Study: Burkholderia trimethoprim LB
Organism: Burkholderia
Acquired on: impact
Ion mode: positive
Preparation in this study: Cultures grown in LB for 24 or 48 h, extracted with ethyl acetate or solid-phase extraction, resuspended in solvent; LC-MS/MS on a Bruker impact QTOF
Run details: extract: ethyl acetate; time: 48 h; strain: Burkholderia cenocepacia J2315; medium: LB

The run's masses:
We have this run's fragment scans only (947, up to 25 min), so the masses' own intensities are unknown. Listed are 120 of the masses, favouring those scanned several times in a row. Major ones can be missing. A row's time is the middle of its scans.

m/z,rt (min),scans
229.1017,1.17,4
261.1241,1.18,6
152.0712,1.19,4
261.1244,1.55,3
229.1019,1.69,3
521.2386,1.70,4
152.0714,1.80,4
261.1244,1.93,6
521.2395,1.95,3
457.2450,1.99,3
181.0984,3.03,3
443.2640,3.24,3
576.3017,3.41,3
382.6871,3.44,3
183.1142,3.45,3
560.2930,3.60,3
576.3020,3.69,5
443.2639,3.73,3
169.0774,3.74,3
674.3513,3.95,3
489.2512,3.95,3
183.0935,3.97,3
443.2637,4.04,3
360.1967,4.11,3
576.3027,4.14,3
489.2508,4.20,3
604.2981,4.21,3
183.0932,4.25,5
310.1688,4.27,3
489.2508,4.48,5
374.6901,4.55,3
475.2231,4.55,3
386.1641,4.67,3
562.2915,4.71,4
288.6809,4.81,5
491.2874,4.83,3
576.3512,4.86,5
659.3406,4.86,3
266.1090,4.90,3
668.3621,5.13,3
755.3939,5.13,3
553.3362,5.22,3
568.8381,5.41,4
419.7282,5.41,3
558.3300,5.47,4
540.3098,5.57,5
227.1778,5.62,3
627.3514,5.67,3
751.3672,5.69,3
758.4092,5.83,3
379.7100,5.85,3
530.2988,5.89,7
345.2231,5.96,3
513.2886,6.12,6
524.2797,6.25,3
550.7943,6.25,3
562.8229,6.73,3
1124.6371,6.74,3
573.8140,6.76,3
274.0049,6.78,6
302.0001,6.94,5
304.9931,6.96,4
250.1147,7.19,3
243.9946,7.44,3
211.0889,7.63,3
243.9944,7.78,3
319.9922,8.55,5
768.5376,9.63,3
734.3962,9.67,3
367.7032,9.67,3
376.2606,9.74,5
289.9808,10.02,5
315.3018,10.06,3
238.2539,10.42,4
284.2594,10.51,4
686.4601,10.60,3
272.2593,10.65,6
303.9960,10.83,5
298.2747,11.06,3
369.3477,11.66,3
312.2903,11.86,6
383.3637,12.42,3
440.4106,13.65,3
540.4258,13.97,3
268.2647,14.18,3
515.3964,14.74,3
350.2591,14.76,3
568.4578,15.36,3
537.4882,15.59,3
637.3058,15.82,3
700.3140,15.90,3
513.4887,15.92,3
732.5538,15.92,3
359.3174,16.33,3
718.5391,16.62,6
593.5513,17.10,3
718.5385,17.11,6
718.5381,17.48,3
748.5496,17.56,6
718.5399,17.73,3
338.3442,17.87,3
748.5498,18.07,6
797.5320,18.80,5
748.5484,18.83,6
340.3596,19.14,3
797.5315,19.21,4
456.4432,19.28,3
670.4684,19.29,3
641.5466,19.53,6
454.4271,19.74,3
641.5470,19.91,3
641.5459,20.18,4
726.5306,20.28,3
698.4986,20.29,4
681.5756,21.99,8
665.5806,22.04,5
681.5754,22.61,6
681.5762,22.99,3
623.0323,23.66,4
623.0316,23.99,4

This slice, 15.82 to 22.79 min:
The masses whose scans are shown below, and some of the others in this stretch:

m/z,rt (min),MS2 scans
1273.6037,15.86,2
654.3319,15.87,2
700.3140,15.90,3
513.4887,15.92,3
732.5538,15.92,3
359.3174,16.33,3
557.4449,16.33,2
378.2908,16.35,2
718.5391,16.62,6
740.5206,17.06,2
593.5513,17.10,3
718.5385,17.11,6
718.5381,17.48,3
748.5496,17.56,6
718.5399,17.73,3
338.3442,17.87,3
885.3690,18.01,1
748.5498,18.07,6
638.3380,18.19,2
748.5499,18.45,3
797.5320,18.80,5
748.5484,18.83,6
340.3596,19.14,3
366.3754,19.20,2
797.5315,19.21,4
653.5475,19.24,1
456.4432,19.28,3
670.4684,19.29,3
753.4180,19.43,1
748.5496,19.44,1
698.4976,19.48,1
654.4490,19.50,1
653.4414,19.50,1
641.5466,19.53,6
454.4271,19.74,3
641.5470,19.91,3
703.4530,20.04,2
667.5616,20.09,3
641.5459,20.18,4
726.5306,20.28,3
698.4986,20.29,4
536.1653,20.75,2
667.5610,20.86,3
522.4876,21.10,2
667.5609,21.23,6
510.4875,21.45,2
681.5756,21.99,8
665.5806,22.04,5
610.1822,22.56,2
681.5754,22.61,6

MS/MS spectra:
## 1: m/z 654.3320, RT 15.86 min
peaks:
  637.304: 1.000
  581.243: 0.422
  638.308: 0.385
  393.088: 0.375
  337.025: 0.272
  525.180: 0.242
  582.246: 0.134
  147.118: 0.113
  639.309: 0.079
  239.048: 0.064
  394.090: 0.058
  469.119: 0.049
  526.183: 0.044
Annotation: Losses from the precursor: NH3 to 637.304. Ion formula probably C33H54NO8P2+. A better scan would help confirm this. (p = 0.71)

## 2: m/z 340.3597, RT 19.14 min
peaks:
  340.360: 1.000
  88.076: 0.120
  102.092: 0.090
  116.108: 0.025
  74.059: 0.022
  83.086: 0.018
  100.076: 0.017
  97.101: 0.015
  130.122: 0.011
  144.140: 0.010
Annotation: Fragments: 116.108 C6H14NO+, 102.092 C5H12NO+, 88.076 C4H10NO+, 83.086 C6H11+. Tentatively Docosanamide, CCCCCCCCCCCCCCCCCCCCCC(N)=O or a related isomer (C22H45NO, [M+H]+). (p = 0.68) Likely class: Fatty Acyls.

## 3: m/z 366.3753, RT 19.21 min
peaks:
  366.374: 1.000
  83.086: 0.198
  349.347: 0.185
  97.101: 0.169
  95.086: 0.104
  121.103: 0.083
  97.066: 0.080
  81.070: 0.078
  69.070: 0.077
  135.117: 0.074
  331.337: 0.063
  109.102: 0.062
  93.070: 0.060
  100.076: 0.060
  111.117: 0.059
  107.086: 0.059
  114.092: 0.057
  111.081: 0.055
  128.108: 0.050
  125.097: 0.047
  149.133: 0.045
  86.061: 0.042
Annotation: Losses from the precursor: NH3 to 349.347, H2O + NH3 to 331.337. Assigned product ions: 349.347 C24H45O+, 97.101 C7H13+, 83.086 C6H11+. A weak lead: FA 24:1 amide, C24H47NO, [M+H]+. (p = 0.56)

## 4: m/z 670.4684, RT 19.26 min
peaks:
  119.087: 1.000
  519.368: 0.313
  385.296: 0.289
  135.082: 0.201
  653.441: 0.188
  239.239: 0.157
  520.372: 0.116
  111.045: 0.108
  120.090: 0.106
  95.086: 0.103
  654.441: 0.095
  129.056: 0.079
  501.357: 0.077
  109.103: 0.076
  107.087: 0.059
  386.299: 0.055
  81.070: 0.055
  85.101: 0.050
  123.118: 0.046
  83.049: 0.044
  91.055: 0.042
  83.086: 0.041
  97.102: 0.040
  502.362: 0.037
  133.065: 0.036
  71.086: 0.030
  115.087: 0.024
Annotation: Losses from the precursor: NH3 to 653.441. Peaks explained: 519.368 C31H51O6+, 385.296 C22H41O5+, 135.082 C9H11O+, 119.087 C9H11+. Ion formula probably C40H64NO7+. (p = 0.70).
Ranked candidates for C40H60O7 [M+NH4]+:
  CCCCCCCCCCCCCCCC(=O)OCC(O)C1OC(c2ccc(C)c(C)c2)OC2COC(c3ccc(C)c(C)c3)OC21 (in silico): 0.11
  CCCCCCCCCCCCCCCC(=O)OC(CO)C1OC(c2ccc(C)c(C)c2)OC2COC(c3ccc(C)c(C)c3)OC21 (in silico): 0.03
  none of these: 0.86

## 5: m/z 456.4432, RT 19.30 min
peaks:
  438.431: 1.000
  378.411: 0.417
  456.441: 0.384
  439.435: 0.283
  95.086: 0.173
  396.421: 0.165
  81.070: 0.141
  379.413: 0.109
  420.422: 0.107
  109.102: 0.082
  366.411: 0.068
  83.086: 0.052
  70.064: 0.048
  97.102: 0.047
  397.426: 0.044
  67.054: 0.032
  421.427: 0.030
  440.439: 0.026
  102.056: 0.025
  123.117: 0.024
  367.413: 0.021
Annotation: Losses from the precursor: H2O to 438.431, 2 H2O to 420.422, C2H4O2 to 396.421. Likely the lipid Cer 28:0;O2 (C28H57NO3, [M+H]+). (p = 0.85)

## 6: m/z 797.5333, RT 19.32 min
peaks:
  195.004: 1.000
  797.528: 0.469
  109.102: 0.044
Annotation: Ion formula probably C42H79NaO10P+.

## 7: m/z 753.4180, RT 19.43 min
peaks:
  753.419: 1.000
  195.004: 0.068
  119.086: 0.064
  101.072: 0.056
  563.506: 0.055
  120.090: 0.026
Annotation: Likely siloxane background ion. A better scan would help confirm this. (p = 0.78)

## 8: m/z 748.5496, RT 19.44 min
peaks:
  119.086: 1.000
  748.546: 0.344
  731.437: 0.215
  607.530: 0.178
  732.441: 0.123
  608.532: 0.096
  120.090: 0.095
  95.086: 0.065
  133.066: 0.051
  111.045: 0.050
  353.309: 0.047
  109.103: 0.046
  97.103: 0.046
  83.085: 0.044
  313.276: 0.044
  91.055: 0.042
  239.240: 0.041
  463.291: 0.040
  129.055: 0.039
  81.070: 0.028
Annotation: Losses from the precursor: C2H8NO4P to 607.530. Ion formula probably C40H79NO9P+. A better scan would help confirm this. (p = 0.77)

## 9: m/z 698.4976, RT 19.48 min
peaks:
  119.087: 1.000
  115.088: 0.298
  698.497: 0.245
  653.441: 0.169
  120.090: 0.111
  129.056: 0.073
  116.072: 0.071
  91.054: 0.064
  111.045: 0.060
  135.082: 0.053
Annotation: Losses from the precursor: C2H7N to 653.441. Ion formula probably C42H68NO7+. A better scan would help confirm this. (p = 0.50).
Ranked candidates for C42H64O7 [M+NH4]+:
  CCCCCCCCCCCCCCCCCC(=O)OCC(O)C1OC(c2ccc(C)c(C)c2)OC2COC(c3ccc(C)c(C)c3)OC21: 0.15
  none of these: 0.85

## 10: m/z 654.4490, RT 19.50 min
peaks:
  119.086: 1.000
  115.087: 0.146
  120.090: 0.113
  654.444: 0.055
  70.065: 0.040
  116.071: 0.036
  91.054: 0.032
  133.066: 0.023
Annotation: Fragments with one fitting formula: 119.086 C9H11+, 115.087 C5H11N2O+. No formula scored well. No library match.

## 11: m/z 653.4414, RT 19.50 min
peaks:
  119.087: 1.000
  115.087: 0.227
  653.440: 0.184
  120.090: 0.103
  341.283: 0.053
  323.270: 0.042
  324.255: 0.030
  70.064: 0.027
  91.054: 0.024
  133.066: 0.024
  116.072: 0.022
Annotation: Fragments with one fitting formula: 119.087 C9H11+, 115.087 C5H11N2O+. No formula scored well. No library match.

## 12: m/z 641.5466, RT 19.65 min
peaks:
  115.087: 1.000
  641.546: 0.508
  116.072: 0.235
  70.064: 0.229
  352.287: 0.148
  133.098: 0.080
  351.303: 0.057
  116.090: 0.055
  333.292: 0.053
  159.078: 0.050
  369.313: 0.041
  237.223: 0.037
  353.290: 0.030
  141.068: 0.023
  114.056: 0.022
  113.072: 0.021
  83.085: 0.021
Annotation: Peaks explained: 352.287 C21H38NO3+, 116.072 C5H10NO2+, 115.087 C5H11N2O+, 70.064 C4H8N+. Likely formula C37H72N2O6 ([M+H]+, ion C37H73N2O6+). (p = 0.83)

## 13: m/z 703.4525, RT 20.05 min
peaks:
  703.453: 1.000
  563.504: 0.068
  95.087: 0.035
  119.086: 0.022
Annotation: Ion formula probably C42H64NaO7+. A better scan would help confirm this.

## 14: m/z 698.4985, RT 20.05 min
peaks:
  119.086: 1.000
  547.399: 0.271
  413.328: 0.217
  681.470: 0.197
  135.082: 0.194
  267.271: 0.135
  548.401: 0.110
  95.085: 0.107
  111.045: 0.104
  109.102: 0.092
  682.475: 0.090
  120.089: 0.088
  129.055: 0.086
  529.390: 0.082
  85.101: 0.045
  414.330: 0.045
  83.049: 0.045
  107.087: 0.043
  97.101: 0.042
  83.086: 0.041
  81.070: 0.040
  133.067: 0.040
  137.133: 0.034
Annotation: Losses from the precursor: NH3 to 681.470. Assigned ions: 681.470 C42H65O7+, 547.399 C33H55O6+, 413.328 C24H45O5+, 119.086 C9H11+. Ion formula probably C42H68NO7+. (p = 0.64).
Ranked candidates for C42H64O7 [M+NH4]+:
  CCCCCCCCCCCCCCCCCC(=O)OCC(O)C1OC(c2ccc(C)c(C)c2)OC2COC(c3ccc(C)c(C)c3)OC21: 0.33
  none of these: 0.67

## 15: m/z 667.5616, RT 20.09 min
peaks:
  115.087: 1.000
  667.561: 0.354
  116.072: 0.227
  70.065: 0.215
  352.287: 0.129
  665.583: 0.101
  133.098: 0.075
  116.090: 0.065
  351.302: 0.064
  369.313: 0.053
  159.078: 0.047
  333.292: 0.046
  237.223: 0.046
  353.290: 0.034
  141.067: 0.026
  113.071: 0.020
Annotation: Fragments: 352.287 C21H38NO3+, 351.302 C21H39N2O2+, 133.098 C5H13N2O2+, 116.072 C5H10NO2+, 115.087 C5H11N2O+, 70.065 C4H8N+. Likely formula C39H74N2O6 ([M+H]+, ion C39H75N2O6+). (p = 0.87).
Ranked candidates for C39H74N2O6 [M+H]+:
  CCCCCCC=CCCCCCCCC(O)CC(=O)OC(CCCCCCCCCCCCC)CC(=O)NC(CCCN)C(=O)O (in silico): 0.11
  none of these: 0.89

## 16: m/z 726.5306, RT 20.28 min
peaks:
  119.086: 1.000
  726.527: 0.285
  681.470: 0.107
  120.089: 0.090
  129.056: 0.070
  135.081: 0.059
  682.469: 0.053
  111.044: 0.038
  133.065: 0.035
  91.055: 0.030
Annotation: Losses from the precursor: C2H7N to 681.470. Fragments with one fitting formula: 119.086 C9H11+. No formula scored well. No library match.

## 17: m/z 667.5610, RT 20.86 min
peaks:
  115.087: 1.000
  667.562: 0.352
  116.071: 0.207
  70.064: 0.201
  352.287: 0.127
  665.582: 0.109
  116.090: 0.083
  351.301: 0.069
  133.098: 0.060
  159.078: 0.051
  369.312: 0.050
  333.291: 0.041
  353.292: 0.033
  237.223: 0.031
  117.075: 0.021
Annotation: Assigned ions: 116.071 C5H10NO2+, 115.087 C5H11N2O+, 70.064 C4H8N+. Likely formula C39H74N2O6 ([M+H]+, ion C39H75N2O6+). (p = 0.87).
Ranked candidates for C39H74N2O6 [M+H]+:
  CCCCCCC=CCCCCCCCC(O)CC(=O)OC(CCCCCCCCCCCCC)CC(=O)NC(CCCN)C(=O)O (in silico): 0.11
  none of these: 0.89

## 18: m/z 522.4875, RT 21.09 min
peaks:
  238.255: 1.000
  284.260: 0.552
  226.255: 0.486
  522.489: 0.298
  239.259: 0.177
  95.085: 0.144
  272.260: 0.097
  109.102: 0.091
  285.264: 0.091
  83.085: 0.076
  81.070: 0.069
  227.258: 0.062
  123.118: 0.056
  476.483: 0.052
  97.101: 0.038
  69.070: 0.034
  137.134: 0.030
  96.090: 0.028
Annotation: Tentative formulas, best first: C33H64NO3+, score 0.71. If right, neutral C33H63NO3, [M+H]+. If C33H64NO3+: fragments: 284.260 C17H34NO2+, 238.255 C16H32N+, 226.255 C15H32N+. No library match.

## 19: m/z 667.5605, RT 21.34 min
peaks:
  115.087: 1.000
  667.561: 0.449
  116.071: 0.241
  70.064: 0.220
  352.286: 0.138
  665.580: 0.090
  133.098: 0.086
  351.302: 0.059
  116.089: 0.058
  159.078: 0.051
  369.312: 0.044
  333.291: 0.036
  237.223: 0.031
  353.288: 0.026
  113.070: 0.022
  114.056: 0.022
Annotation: Assigned ions: 352.286 C21H38NO3+, 351.302 C21H39N2O2+, 159.078 C6H11N2O3+, 133.098 C5H13N2O2+, 116.071 C5H10NO2+, 115.087 C5H11N2O+. Likely formula C39H74N2O6 ([M+H]+, ion C39H75N2O6+). (p = 0.87).
Ranked candidates for C39H74N2O6 [M+H]+:
  CCCCCCC=CCCCCCCCC(O)CC(=O)OC(CCCCCCCCCCCCC)CC(=O)NC(CCCN)C(=O)O (in silico): 0.11
  none of these: 0.89

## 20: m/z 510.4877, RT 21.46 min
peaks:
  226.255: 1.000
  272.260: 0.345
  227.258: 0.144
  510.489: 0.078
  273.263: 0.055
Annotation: Peaks explained: 272.260 C16H34NO2+, 226.255 C15H32N+. [M+H]+ of C32H63NO3; probably 2-(hexadecanoylamino)hexadecanoic acid, CCCCCCCCCCCCCCCC(=O)NC(CCCCCCCCCCCCCC)C(=O)O or a near isomer. (p = 0.79)

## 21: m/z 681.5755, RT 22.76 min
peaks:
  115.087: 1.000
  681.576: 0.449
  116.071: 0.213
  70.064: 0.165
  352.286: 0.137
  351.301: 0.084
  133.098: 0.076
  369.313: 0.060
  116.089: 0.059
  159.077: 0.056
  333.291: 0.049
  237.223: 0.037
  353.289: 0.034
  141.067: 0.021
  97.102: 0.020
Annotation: Fragment formulas: 369.313 C21H41N2O3+, 352.286 C21H38NO3+, 351.301 C21H39N2O2+, 133.098 C5H13N2O2+, 116.071 C5H10NO2+, 115.087 C5H11N2O+. Tentatively CCCCCCCCCCCCCC(CC(=O)NC(CCCN)C(=O)O)OC(=O)CC(O)CCCCCCCC1CC1CCCCCC or a related isomer (C40H76N2O6, [M+H]+). (p = 0.53)

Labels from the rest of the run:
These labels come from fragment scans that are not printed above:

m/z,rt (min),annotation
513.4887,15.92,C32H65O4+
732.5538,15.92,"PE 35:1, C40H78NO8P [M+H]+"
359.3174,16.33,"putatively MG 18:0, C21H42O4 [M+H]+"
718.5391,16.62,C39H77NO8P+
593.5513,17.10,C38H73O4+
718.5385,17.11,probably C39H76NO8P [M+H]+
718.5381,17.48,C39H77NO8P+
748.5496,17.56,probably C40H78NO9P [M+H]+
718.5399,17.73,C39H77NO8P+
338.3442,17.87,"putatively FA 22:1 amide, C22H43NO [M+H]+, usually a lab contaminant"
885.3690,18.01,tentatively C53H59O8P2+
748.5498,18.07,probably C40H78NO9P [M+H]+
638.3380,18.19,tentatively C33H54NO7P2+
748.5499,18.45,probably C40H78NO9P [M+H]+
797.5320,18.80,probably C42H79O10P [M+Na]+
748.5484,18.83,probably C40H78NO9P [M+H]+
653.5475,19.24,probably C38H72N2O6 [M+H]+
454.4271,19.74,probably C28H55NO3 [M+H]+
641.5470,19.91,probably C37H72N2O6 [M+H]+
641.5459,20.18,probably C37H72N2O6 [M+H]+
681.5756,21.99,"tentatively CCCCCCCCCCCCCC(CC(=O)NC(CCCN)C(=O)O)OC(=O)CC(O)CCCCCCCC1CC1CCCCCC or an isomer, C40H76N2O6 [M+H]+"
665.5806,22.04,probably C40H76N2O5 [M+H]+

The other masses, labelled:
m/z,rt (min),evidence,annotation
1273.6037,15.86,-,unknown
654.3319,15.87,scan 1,tentatively C33H54NO8P2+
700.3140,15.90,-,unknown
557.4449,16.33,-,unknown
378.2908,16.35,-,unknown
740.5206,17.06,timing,probably [M+Na]+ of the molecule that gives 718.5385 (C39H76NO8P)
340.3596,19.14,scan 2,"tentatively Docosanamide or an isomer, C22H45NO [M+H]+, usually a lab contaminant"
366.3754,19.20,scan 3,"tentatively FA 24:1 amide, C24H47NO [M+H]+, usually a lab contaminant"
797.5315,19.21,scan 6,tentatively C42H79NaO10P+
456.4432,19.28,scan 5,"likely Cer 28:0;O2, C28H57NO3 [M+H]+"
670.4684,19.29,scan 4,tentatively C40H64NO7+
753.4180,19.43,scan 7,probably a siloxane background ion
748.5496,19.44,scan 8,tentatively C40H79NO9P+
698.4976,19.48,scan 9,tentatively C42H68NO7+
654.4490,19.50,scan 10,unknown
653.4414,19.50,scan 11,unknown
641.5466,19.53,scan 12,probably C37H72N2O6 [M+H]+
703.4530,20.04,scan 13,tentatively C42H64NaO7+
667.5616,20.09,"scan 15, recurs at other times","probably C39H74N2O6 [M+H]+ (perhaps background, or a peak's tail)"
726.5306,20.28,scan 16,unknown
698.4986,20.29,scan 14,tentatively C42H68NO7+
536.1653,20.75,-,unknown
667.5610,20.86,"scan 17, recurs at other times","probably C39H74N2O6 [M+H]+ (perhaps background, or a peak's tail)"
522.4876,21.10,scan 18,unknown
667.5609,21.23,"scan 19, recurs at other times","probably C39H74N2O6 [M+H]+ (perhaps background, or a peak's tail)"
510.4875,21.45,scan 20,"likely 2-(hexadecanoylamino)hexadecanoic acid or an isomer, C32H63NO3 [M+H]+"
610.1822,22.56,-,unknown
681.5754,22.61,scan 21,"tentatively CCCCCCCCCCCCCC(CC(=O)NC(CCCN)C(=O)O)OC(=O)CC(O)CCCCCCCC1CC1CCCCCC or an isomer, C40H76N2O6 [M+H]+"

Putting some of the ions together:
- At 17.11 min, 2 masses probably come from one molecule, C39H76NO8P: 718.5385 [M+H]+ and 740.5206 [M+Na]+.